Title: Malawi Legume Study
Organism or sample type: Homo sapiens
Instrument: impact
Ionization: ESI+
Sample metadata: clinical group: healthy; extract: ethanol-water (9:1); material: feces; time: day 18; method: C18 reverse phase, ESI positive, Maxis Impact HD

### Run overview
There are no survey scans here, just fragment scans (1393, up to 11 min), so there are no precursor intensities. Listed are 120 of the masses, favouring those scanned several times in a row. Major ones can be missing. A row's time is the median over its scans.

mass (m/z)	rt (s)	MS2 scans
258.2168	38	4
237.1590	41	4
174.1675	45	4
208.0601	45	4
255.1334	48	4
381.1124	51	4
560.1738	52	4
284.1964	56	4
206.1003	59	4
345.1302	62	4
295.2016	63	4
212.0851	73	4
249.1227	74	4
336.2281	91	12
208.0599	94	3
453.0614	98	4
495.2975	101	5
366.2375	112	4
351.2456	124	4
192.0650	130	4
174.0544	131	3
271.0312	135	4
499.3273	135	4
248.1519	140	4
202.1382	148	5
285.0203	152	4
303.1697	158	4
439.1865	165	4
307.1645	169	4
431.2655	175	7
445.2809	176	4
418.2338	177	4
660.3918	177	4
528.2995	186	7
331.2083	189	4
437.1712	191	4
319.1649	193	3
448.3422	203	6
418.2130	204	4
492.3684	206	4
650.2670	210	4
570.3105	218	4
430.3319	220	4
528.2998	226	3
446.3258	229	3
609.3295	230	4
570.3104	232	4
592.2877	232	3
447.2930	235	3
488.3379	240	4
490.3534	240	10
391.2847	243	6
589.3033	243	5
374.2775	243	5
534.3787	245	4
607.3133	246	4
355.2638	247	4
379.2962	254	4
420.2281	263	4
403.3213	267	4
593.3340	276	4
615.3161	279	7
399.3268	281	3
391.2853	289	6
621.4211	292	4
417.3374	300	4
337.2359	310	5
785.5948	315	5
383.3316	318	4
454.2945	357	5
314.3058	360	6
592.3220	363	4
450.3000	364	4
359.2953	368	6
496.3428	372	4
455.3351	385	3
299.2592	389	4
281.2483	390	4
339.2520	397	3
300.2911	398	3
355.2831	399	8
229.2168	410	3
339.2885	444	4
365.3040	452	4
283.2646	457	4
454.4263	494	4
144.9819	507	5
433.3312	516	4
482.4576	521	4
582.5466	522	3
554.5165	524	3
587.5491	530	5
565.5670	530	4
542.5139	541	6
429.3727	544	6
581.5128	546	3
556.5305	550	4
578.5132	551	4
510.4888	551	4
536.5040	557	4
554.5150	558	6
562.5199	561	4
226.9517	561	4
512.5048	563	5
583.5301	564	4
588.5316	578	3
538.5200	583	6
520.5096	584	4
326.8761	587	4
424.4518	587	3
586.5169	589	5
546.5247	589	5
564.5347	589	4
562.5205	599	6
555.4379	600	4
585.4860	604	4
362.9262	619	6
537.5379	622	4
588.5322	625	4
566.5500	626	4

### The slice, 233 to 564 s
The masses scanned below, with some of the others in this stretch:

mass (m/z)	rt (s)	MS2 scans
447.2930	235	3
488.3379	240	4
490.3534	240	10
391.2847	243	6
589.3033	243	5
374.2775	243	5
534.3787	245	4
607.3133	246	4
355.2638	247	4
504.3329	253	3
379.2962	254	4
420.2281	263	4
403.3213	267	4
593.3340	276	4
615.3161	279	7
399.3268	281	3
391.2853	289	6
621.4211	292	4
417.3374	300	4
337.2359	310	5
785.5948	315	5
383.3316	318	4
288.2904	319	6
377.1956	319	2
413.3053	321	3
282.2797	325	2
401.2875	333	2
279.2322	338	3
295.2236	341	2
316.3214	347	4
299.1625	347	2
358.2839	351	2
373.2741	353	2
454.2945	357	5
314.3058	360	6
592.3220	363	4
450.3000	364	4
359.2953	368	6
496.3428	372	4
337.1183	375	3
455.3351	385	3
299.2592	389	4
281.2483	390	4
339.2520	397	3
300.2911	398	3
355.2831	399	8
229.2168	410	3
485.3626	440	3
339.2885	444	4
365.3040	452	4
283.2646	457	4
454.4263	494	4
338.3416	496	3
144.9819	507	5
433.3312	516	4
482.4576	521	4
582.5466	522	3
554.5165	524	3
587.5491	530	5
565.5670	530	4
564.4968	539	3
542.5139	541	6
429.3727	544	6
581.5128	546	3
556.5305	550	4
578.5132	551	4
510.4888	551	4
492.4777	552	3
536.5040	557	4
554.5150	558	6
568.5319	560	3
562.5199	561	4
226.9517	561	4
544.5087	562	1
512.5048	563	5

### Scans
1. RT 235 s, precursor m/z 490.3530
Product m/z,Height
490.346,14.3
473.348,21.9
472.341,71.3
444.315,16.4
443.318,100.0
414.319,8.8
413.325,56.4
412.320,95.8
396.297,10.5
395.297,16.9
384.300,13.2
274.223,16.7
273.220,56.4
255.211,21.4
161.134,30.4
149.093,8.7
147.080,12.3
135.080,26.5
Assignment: C29H48NO5+; most likely C29H47NO5 as [M+H]+. No structure assigned. Likely class: Steroids and steroid derivatives.
Fragment ions: 135.080: C9H11O+; 147.080: C10H11O+; 255.211: C19H27+; 273.220: C19H29O+; 412.320: C27H42NO2+ loss of C2H6O3; 413.325: C24H45O5+ loss of C5H3N; 414.319: C23H44NO5+ loss of C6H4; 472.341: C29H46NO4+ loss of H2O; 490.346: C29H48NO5+ (precursor)

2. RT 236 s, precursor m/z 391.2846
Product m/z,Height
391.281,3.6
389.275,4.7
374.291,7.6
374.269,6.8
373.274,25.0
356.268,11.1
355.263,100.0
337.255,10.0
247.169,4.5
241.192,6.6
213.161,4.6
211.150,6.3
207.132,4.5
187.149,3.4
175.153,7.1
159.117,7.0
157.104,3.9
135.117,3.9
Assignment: [M+H]+ of C24H38O4; a weak lead is 3a,7k-chenodeoxy-cholic-acid, CC(CCC(=O)O)C1CCC2C3C(=O)CC4CC(O)CCC4(C)C3CCC12C or something close to it. Likely class: Steroids and steroid derivatives.
Structure candidates, most likely first: 3a,7k-chenodeoxy-cholic-acid, CC(CCC(=O)O)C1CCC2C3C(=O)CC4CC(O)CCC4(C)C3CCC12C as [M+H]+ 29%; 3beta-Hydroxy-11-oxo-5beta-cholan-24-oic Acid, CC(CCC(=O)O)C1CCC2C3CCC4CC(O)CCC4(C)C3C(=O)CC12C as [M+H]+ 9%; CC(CCC(=O)O)C1CCC2C3CC(=O)C4CC(O)CCC4(C)C3CCC12C as [M+H]+ 8%; 6a,12a-Dihydroxylithocholic acid, CC(CCC(=O)O)C1CCC2C3CC(O)C4CC(O)CCC4(C)C3CC(O)C12C as [M+H-H2O]+ 5%; CC(CCC(=O)O)C1CCC2C3CCC4CCCCC4(C)C3C(=O)C(O)C12C as [M+H]+ 3%; other 46%
Fragment ions: 159.117: C12H15+; 241.192: C18H25+; 247.169: C16H23O2+; 355.263: C24H35O2+ loss of 2 H2O; 373.274: C24H37O3+ loss of H2O

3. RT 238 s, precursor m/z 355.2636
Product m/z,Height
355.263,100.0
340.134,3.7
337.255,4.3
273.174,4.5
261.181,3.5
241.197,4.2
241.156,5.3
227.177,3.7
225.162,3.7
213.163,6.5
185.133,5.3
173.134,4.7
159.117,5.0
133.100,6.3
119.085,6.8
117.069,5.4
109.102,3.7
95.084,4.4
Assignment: Composition C24H35O2+; not identified further. May be an in-source fragment.

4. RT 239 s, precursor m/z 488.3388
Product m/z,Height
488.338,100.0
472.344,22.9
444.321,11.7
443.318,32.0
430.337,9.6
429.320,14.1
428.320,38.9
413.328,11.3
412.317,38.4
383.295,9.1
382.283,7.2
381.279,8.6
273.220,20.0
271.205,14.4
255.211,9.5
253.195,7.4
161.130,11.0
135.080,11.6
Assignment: Ion formula probably C29H46NO5+.

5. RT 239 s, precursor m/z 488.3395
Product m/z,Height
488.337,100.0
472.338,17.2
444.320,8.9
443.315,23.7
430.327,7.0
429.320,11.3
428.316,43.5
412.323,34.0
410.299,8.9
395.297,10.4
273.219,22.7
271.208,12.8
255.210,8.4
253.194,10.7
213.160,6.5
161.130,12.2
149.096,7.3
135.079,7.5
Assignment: [M+H]+ of C29H45NO5; a weak lead is CC(=O)OC1CCC2(C)C(CCC3C2CCC2(C)C3CC3OC4(OCC(C)CC4=NO)C(C)C32)C1 or something close to it.
Structure candidates for C29H45NO5 [M+H]+, most likely first: CC(=O)OC1CCC2(C)C(CCC3C2CCC2(C)C3CC3OC4(OCC(C)CC4=NO)C(C)C32)C1 35%; CC(=O)OC1CCC2(C)C(CCC3C2CCC2(C)C3CC3OC4(CC(C)CO4)C(=NO)C(C)C32)C1 12%; other 53%
Fragment ions: 135.079: C9H11O+; 149.096: C10H13O+; 253.194: C19H25+; 255.210: C19H27+; 273.219: C19H29O+; 428.316: C27H42NO3+ loss of C2H4O2; 430.327: C27H44NO3+ loss of C2H2O2; 443.315: C28H43O4+ loss of CH3NO; 488.337: C29H46NO5+ (precursor)

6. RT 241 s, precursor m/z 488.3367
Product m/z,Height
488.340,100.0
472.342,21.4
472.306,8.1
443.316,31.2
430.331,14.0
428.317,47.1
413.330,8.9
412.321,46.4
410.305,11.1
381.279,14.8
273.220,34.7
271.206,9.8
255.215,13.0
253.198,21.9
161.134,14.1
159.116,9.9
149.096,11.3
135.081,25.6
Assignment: [M+H]+ of C29H45NO5; a weak lead is CC(=O)OC1CCC2(C)C(CCC3C2CCC2(C)C3CC3OC4(OCC(C)CC4=NO)C(C)C32)C1 or something close to it.
Structure candidates for C29H45NO5 [M+H]+, most likely first: CC(=O)OC1CCC2(C)C(CCC3C2CCC2(C)C3CC3OC4(OCC(C)CC4=NO)C(C)C32)C1 35%; CC(=O)OC1CCC2(C)C(CCC3C2CCC2(C)C3CC3OC4(CC(C)CO4)C(=NO)C(C)C32)C1 12%; other 53%
Fragment ions: 135.081: C9H11O+; 149.096: C10H13O+; 159.116: C12H15+; 271.206: C19H27O+; 273.220: C19H29O+; 381.279: C26H37O2+; 410.305: C27H40NO2+ loss of C2H6O3; 412.321: C27H42NO2+ loss of C2H4O3; 428.317: C27H42NO3+ loss of C2H4O2; 430.331: C27H44NO3+ loss of C2H2O2; 443.316: C28H43O4+ loss of CH3NO; 472.306: C28H42NO5+ loss of CH4; 488.340: C29H46NO5+ (precursor)

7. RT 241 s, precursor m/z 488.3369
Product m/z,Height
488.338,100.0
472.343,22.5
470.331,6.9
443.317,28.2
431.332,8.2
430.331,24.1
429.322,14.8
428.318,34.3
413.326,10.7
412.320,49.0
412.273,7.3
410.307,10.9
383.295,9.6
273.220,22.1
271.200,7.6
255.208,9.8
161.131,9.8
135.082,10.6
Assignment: [M+H]+ of C29H45NO5; a weak lead is CC(=O)OC1CCC2(C)C(CCC3C2CCC2(C)C3CC3OC4(OCC(C)CC4=NO)C(C)C32)C1 or something close to it.
Structure candidates for C29H45NO5 [M+H]+, most likely first: CC(=O)OC1CCC2(C)C(CCC3C2CCC2(C)C3CC3OC4(OCC(C)CC4=NO)C(C)C32)C1 35%; CC(=O)OC1CCC2(C)C(CCC3C2CCC2(C)C3CC3OC4(CC(C)CO4)C(=NO)C(C)C32)C1 12%; other 53%
Fragment ions: 161.131: C12H17+; 255.208: C19H27+; 273.220: C19H29O+; 383.295: C26H39O2+; 410.307: C27H40NO2+ loss of C2H6O3; 412.320: C27H42NO2+ loss of C2H4O3; 430.331: C27H44NO3+ loss of C2H2O2; 443.317: C28H43O4+ loss of CH3NO; 488.338: C29H46NO5+ (precursor)

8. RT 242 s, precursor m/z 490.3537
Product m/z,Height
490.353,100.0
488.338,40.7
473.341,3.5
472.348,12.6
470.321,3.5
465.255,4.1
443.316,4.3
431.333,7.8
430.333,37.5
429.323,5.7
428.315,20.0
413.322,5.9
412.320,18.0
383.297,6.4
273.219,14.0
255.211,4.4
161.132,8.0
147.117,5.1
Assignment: C29H48NO5+; most likely C29H47NO5 as [M+H]+. No structure assigned. Likely class: Steroids and steroid derivatives.
Structure candidates for C29H47NO5 [M+H]+, most likely first: CC(=O)OC1CC(CO)CNC12OC1CC3C4CCC5CC(O)CCC5(C)C4CCC3(C)C1C2C (in silico) 10%; CC(=O)OC1CCC2(C)C(CCC3C2CCC2(C)C3CC3OC4(NCC(CO)CC4O)C(C)C32)C1 (in silico) 3%; other 87%
Fragment ions: 147.117: C11H15+; 161.132: C12H17+; 255.211: C19H27+; 273.219: C19H29O+; 412.320: C27H42NO2+ loss of C2H6O3; 428.315: C27H42NO3+ loss of C2H6O2; 430.333: C27H44NO3+ loss of C2H4O2; 443.316: C28H43O4+ loss of CH5NO; 490.353: C29H48NO5+ (precursor)

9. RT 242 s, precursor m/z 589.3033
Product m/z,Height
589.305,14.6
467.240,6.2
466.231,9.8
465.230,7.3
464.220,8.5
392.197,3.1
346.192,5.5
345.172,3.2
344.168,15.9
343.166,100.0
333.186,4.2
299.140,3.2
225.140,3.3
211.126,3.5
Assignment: Tentatively C=CC1=C(C)C(CC2=NC(=Cc3[nH]c(CC4NC(=O)C(C)=C4CC)c(C)c3CCC(=O)O)C(CCC(=O)O)=C2C)NC1=O (C33H40N4O6, [M+H]+).
Structure candidates for C33H40N4O6 [M+H]+, most likely first: C=CC1=C(C)C(CC2=NC(=Cc3[nH]c(CC4NC(=O)C(C)=C4CC)c(C)c3CCC(=O)O)C(CCC(=O)O)=C2C)NC1=O 57%; other 43%
Fragment ions: 333.186: C23H25O2+; 346.192: C22H24N3O+; 466.231: C26H32N3O5+

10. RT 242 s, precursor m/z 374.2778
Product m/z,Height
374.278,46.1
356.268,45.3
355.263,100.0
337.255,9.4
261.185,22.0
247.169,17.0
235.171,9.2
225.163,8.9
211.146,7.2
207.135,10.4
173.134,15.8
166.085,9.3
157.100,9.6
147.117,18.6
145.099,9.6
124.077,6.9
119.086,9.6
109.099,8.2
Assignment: By mass alone: 157.100 C12H13+, 147.117 C11H15+. Formula candidates: C22H36N3O2+, score 0.27.

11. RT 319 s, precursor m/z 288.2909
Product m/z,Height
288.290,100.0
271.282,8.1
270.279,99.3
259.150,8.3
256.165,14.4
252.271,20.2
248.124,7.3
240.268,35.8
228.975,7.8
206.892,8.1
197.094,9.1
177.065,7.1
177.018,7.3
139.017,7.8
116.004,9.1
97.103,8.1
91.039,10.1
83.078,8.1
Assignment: Composition C17H38NO2+; not identified further.
Fragment ions: 240.268: C16H34N+ loss of CH4O2; 270.279: C17H36NO+ loss of H2O; 288.290: C17H38NO2+ (precursor)

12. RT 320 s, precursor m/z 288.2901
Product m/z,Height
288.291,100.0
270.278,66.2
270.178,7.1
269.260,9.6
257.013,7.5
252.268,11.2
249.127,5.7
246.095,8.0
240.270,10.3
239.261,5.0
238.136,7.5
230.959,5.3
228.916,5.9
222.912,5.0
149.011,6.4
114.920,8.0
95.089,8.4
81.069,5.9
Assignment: C17H38NO2+; most likely C17H37NO2 as [M+H]+. No structure assigned.
Fragment ions: 81.069: C6H9+; 252.268: C17H34N+ loss of 2 H2O; 270.278: C17H36NO+ loss of H2O; 288.291: C17H38NO2+ (precursor)

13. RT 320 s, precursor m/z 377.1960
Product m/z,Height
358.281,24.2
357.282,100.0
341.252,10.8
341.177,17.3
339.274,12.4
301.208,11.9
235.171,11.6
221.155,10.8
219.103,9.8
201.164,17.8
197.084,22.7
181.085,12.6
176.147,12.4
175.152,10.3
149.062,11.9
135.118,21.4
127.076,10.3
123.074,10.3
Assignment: Ion formula probably C21H29O6+. This spectrum alone may not be enough to confirm it. Some main peaks are unassigned, so the spectrum may be mixed.

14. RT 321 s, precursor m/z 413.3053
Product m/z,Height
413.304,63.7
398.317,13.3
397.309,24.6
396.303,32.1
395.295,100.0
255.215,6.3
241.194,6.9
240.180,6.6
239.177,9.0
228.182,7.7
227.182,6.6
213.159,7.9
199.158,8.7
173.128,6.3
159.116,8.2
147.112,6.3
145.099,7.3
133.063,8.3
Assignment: C27H41O3+; most likely C27H40O3 as [M+H]+. No structure assigned.
Fragment ions: 159.116: C12H15+; 239.177: C18H23+; 241.194: C18H25+; 395.295: C27H39O2+ loss of H2O; 413.304: C27H41O3+ (precursor)

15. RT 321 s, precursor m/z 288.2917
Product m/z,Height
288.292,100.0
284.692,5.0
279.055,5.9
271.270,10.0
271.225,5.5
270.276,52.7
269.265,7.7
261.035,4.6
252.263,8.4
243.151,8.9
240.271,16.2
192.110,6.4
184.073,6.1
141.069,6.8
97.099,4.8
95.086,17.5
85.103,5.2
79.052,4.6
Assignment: Not annotated.

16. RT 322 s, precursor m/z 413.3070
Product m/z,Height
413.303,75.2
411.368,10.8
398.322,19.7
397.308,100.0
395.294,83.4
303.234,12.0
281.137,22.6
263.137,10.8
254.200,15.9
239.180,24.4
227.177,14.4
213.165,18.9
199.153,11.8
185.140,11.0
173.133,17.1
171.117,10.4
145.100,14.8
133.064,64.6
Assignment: Composition C27H41O3+; not identified further.

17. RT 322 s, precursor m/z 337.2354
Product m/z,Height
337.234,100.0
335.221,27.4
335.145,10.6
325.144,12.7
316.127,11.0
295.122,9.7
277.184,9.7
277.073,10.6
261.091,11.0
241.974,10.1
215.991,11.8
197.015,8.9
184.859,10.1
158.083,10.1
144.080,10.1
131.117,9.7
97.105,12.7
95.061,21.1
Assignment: By mass alone: 144.080 C10H10N+, 95.061 C5H7N2+.

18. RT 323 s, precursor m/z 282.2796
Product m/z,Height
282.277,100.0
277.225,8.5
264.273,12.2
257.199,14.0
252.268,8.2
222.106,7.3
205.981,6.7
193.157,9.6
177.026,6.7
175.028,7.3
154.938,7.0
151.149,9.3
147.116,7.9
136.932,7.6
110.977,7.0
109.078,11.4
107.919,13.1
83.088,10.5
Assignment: Ion formula probably C18H36NO+.

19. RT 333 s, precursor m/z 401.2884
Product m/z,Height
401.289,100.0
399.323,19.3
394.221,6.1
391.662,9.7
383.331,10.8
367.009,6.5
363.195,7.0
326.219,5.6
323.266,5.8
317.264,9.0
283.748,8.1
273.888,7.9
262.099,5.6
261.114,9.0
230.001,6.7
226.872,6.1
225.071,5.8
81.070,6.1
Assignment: By mass alone: 81.070 C6H9+.

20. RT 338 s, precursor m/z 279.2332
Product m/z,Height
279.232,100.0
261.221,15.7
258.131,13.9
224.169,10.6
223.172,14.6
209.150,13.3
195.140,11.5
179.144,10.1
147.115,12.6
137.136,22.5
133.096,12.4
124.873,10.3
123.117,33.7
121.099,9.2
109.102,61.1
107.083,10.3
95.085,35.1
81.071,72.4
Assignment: A weak lead: FA 18:3, C18H30O2, [M+H]+.
Fragment ions: 81.071: C6H9+; 95.085: C7H11+; 109.102: C8H13+; 123.117: C9H15+; 179.144: C12H19O+; 261.221: C18H29O+ loss of H2O; 279.232: C18H31O2+ (precursor)

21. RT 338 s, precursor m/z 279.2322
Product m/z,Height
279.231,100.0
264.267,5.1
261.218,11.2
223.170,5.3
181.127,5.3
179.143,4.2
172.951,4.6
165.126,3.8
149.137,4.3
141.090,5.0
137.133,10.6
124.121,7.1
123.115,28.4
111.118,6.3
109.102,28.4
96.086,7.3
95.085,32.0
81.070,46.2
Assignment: Likely the lipid FA 18:3 (C18H30O2, [M+H]+).
Fragment ions: 81.070: C6H9+; 95.085: C7H11+; 109.102: C8H13+; 137.133: C10H17+; 141.090: C8H13O2+; 165.126: C11H17O+; 179.143: C12H19O+; 223.170: C14H23O2+ loss of C4H8; 279.231: C18H31O2+ (precursor)

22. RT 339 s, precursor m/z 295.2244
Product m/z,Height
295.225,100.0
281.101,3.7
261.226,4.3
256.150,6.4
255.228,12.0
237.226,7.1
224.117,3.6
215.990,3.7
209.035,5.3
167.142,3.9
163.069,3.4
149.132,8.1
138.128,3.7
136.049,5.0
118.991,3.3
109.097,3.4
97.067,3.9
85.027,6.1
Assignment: Ion formula probably C18H31O3+. A better scan would help confirm this.

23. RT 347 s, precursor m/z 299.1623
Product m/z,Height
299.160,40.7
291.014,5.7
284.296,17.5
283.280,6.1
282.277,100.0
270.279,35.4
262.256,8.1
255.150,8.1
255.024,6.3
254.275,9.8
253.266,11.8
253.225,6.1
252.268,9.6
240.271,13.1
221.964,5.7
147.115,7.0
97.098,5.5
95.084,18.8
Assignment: Ion formula probably C12H28O6P+. This spectrum alone may not be enough to confirm it. Some main peaks are unassigned, so the spectrum may be mixed.

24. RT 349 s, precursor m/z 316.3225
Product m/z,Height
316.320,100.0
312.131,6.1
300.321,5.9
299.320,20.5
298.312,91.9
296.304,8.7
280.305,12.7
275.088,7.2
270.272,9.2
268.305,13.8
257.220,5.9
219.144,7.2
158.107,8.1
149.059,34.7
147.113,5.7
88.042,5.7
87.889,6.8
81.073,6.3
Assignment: Ion formula probably C19H42NO2+.

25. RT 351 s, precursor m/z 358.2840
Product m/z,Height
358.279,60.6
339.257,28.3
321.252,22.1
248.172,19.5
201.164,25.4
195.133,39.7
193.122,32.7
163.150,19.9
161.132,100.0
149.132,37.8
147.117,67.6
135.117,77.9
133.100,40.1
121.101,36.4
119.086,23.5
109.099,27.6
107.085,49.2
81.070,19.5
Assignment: By mass alone: 161.132 C12H17+, 149.132 C11H17+, 147.117 C11H15+, 135.117 C10H15+, 121.101 C9H13+, 119.086 C9H11+, 107.085 C8H11+, 81.070 C6H9+.

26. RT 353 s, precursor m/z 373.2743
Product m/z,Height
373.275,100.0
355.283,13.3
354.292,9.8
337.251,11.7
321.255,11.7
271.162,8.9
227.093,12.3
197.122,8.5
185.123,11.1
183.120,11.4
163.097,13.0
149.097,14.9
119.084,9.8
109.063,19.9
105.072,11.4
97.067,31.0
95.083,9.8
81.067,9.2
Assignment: Ion formula probably C24H37O3+.

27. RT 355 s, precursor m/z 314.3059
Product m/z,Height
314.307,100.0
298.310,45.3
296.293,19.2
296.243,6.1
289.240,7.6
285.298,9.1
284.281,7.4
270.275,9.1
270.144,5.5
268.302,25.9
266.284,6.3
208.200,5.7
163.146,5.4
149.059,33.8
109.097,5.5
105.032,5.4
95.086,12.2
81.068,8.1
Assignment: C19H40NO2+; most likely C19H39NO2 as [M+H]+. No structure assigned.

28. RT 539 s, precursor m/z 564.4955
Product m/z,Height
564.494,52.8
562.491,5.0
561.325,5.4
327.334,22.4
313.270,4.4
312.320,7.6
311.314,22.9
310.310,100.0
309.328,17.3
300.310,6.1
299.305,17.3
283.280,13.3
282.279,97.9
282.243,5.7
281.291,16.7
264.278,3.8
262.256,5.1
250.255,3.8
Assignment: Lipid Cer 33:0;O3 (C33H67NO4, [M+Na]+); chains and positions are not fixed. This ion alone may not settle the call.
Fragment ions: 282.243: C17H32NO2+; 282.279: C18H36NO+; 310.310: C20H40NO+; 564.494: C33H67NNaO4+ (precursor)

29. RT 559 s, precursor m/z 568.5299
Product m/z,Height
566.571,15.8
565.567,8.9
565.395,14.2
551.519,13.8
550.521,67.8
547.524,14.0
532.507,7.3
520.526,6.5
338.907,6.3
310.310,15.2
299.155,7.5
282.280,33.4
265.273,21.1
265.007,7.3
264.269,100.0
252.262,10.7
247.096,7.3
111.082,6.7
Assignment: C35H70NO4+; most likely C35H69NO4 as [M+H]+. No structure assigned.
Fragment ions: 264.269: C18H34N+; 282.280: C18H36NO+; 310.310: C20H40NO+; 532.507: C35H66NO2+ loss of 2 H2O; 550.521: C35H68NO3+ loss of H2O

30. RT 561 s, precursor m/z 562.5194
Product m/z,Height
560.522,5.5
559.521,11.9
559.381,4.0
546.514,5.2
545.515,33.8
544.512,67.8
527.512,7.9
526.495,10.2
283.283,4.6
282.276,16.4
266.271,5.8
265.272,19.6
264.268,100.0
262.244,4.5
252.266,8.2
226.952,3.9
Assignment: [M+H]+ of Cer 18:1;O2/18:2, C36H67NO3 (rule-based lipid annotation). Double-bond positions are not determined.
Fragment ions: 252.266: C17H34N+; 264.268: C18H34N+; 282.276: C18H36NO+; 526.495: C36H64NO+ loss of 2 H2O

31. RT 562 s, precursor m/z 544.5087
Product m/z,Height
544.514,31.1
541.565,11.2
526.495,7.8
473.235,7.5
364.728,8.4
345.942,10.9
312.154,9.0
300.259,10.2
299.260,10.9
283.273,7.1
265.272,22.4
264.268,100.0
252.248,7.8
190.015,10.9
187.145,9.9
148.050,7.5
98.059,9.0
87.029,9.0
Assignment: Elutes with scan 30, and together they fit one molecule, C36H67NO3, as [M+H]+ there and [M+H-H2O]+ here. So this ion is probably C36H66NO2+.
Fragment ions: 98.059: C5H8NO+; 264.268: C18H34N+; 526.495: C36H64NO+ loss of H2O

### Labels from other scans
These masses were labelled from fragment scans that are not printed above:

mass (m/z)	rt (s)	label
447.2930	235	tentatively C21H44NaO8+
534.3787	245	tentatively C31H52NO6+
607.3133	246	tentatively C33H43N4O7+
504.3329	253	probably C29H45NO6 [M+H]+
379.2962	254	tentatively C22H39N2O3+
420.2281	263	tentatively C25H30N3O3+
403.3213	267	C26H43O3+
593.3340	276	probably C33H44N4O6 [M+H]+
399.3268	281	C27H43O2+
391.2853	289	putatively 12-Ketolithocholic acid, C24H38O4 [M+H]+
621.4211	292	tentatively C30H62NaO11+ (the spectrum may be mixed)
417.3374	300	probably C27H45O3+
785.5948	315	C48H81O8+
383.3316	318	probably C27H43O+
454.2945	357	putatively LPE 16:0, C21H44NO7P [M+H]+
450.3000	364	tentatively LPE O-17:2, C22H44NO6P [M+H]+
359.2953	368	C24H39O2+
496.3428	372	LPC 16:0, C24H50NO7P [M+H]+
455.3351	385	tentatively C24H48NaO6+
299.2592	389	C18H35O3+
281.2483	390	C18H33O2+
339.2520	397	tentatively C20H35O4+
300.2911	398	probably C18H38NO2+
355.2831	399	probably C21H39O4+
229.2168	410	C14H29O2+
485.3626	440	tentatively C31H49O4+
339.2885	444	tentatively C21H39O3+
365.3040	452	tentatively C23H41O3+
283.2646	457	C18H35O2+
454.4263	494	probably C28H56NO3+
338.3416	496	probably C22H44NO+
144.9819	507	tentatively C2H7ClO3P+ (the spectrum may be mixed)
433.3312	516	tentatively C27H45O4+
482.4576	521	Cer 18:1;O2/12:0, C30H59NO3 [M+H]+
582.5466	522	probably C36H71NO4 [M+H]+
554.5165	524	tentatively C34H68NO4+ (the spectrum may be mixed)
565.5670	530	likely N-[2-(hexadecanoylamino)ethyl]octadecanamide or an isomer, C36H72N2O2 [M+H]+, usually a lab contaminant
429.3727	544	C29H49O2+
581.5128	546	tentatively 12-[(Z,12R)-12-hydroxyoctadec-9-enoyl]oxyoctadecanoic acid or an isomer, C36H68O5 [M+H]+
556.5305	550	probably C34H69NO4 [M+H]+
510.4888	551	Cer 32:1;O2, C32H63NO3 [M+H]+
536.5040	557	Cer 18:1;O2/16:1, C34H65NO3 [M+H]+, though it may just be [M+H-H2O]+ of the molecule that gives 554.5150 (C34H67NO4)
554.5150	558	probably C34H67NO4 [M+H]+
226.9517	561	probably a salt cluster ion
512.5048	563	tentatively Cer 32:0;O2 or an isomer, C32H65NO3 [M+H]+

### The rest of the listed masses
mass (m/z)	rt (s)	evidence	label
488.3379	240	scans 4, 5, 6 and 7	tentatively CC(=O)OC1CCC2(C)C(CCC3C2CCC2(C)C3CC3OC4(OCC(C)CC4=NO)C(C)C32)C1 or an isomer, C29H45NO5 [M+H]+
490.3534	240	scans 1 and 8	probably C29H47NO5 [M+H]+
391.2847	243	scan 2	tentatively 3a,7k-chenodeoxy-cholic-acid or an isomer, C24H38O4 [M+H]+
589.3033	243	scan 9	tentatively C=CC1=C(C)C(CC2=NC(=Cc3[nH]c(CC4NC(=O)C(C)=C4CC)c(C)c3CCC(=O)O)C(CCC(=O)O)=C2C)NC1=O, C33H40N4O6 [M+H]+
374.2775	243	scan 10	unknown
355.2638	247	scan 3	probably C24H35O2+
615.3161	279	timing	probably [M+Na]+ of the molecule that gives 593.3340 (C33H44N4O6)
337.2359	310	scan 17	unknown
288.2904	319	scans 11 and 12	probably C17H37NO2 [M+H]+
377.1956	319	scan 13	tentatively C21H29O6+ (the spectrum may be mixed)
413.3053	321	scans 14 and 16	probably C27H40O3 [M+H]+
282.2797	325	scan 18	tentatively C18H36NO+
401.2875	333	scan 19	unknown
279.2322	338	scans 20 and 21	likely FA 18:3, C18H30O2 [M+H]+
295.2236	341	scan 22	tentatively C18H31O3+
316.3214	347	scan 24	tentatively C19H42NO2+
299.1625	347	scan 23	tentatively C12H28O6P+ (the spectrum may be mixed)
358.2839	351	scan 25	unknown
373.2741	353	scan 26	tentatively C24H37O3+
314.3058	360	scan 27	probably C19H39NO2 [M+H]+
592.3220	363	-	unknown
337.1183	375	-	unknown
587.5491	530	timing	probably [M+Na]+ of the molecule that gives 565.5670 (likely N-[2-(hexadecanoylamino)ethyl]octadecanamide or an isomer), usually a lab contaminant
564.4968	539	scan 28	likely Cer 33:0;O3, C33H67NO4 [M+Na]+
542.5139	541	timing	probably [M+H]+ of the molecule that gives 564.4968 (likely Cer 33:0;O3)
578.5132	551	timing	probably [M+Na]+ of the molecule that gives 556.5305 (C34H69NO4)
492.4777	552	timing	probably [M+H-H2O]+ of the molecule that gives 510.4888 (Cer 32:1;O2)
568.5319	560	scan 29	probably C35H69NO4 [M+H]+
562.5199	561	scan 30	Cer 18:1;O2/18:2, C36H67NO3 [M+H]+
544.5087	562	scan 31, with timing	probably [M+H-H2O]+ of the molecule that gives 562.5199 (Cer 18:1;O2/18:2)

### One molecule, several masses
- At 276 s, 2 masses probably come from one molecule, C33H44N4O6: 593.3340 [M+H]+ and 615.3161 [M+Na]+.
- At 530 s, 2 masses probably come from one molecule, likely N-[2-(hexadecanoylamino)ethyl]octadecanamide or an isomer (C36H72N2O2), usually a lab contaminant: 565.5670 [M+H]+ and 587.5491 [M+Na]+.
- At 539 s, 2 masses probably come from one molecule, likely Cer 33:0;O3 (C33H67NO4): 564.4968 [M+Na]+ and 542.5139 [M+H]+.
- At 550 s, 2 masses probably come from one molecule, C34H69NO4: 556.5305 [M+H]+ and 578.5132 [M+Na]+.
- At 551 s, 2 masses probably come from one molecule, Cer 32:1;O2 (C32H63NO3): 510.4888 [M+H]+ and 492.4777 [M+H-H2O]+.
- At 561 s, 2 masses probably come from one molecule, Cer 18:1;O2/18:2 (C36H67NO3): 562.5199 [M+H]+ and 544.5087 [M+H-H2O]+.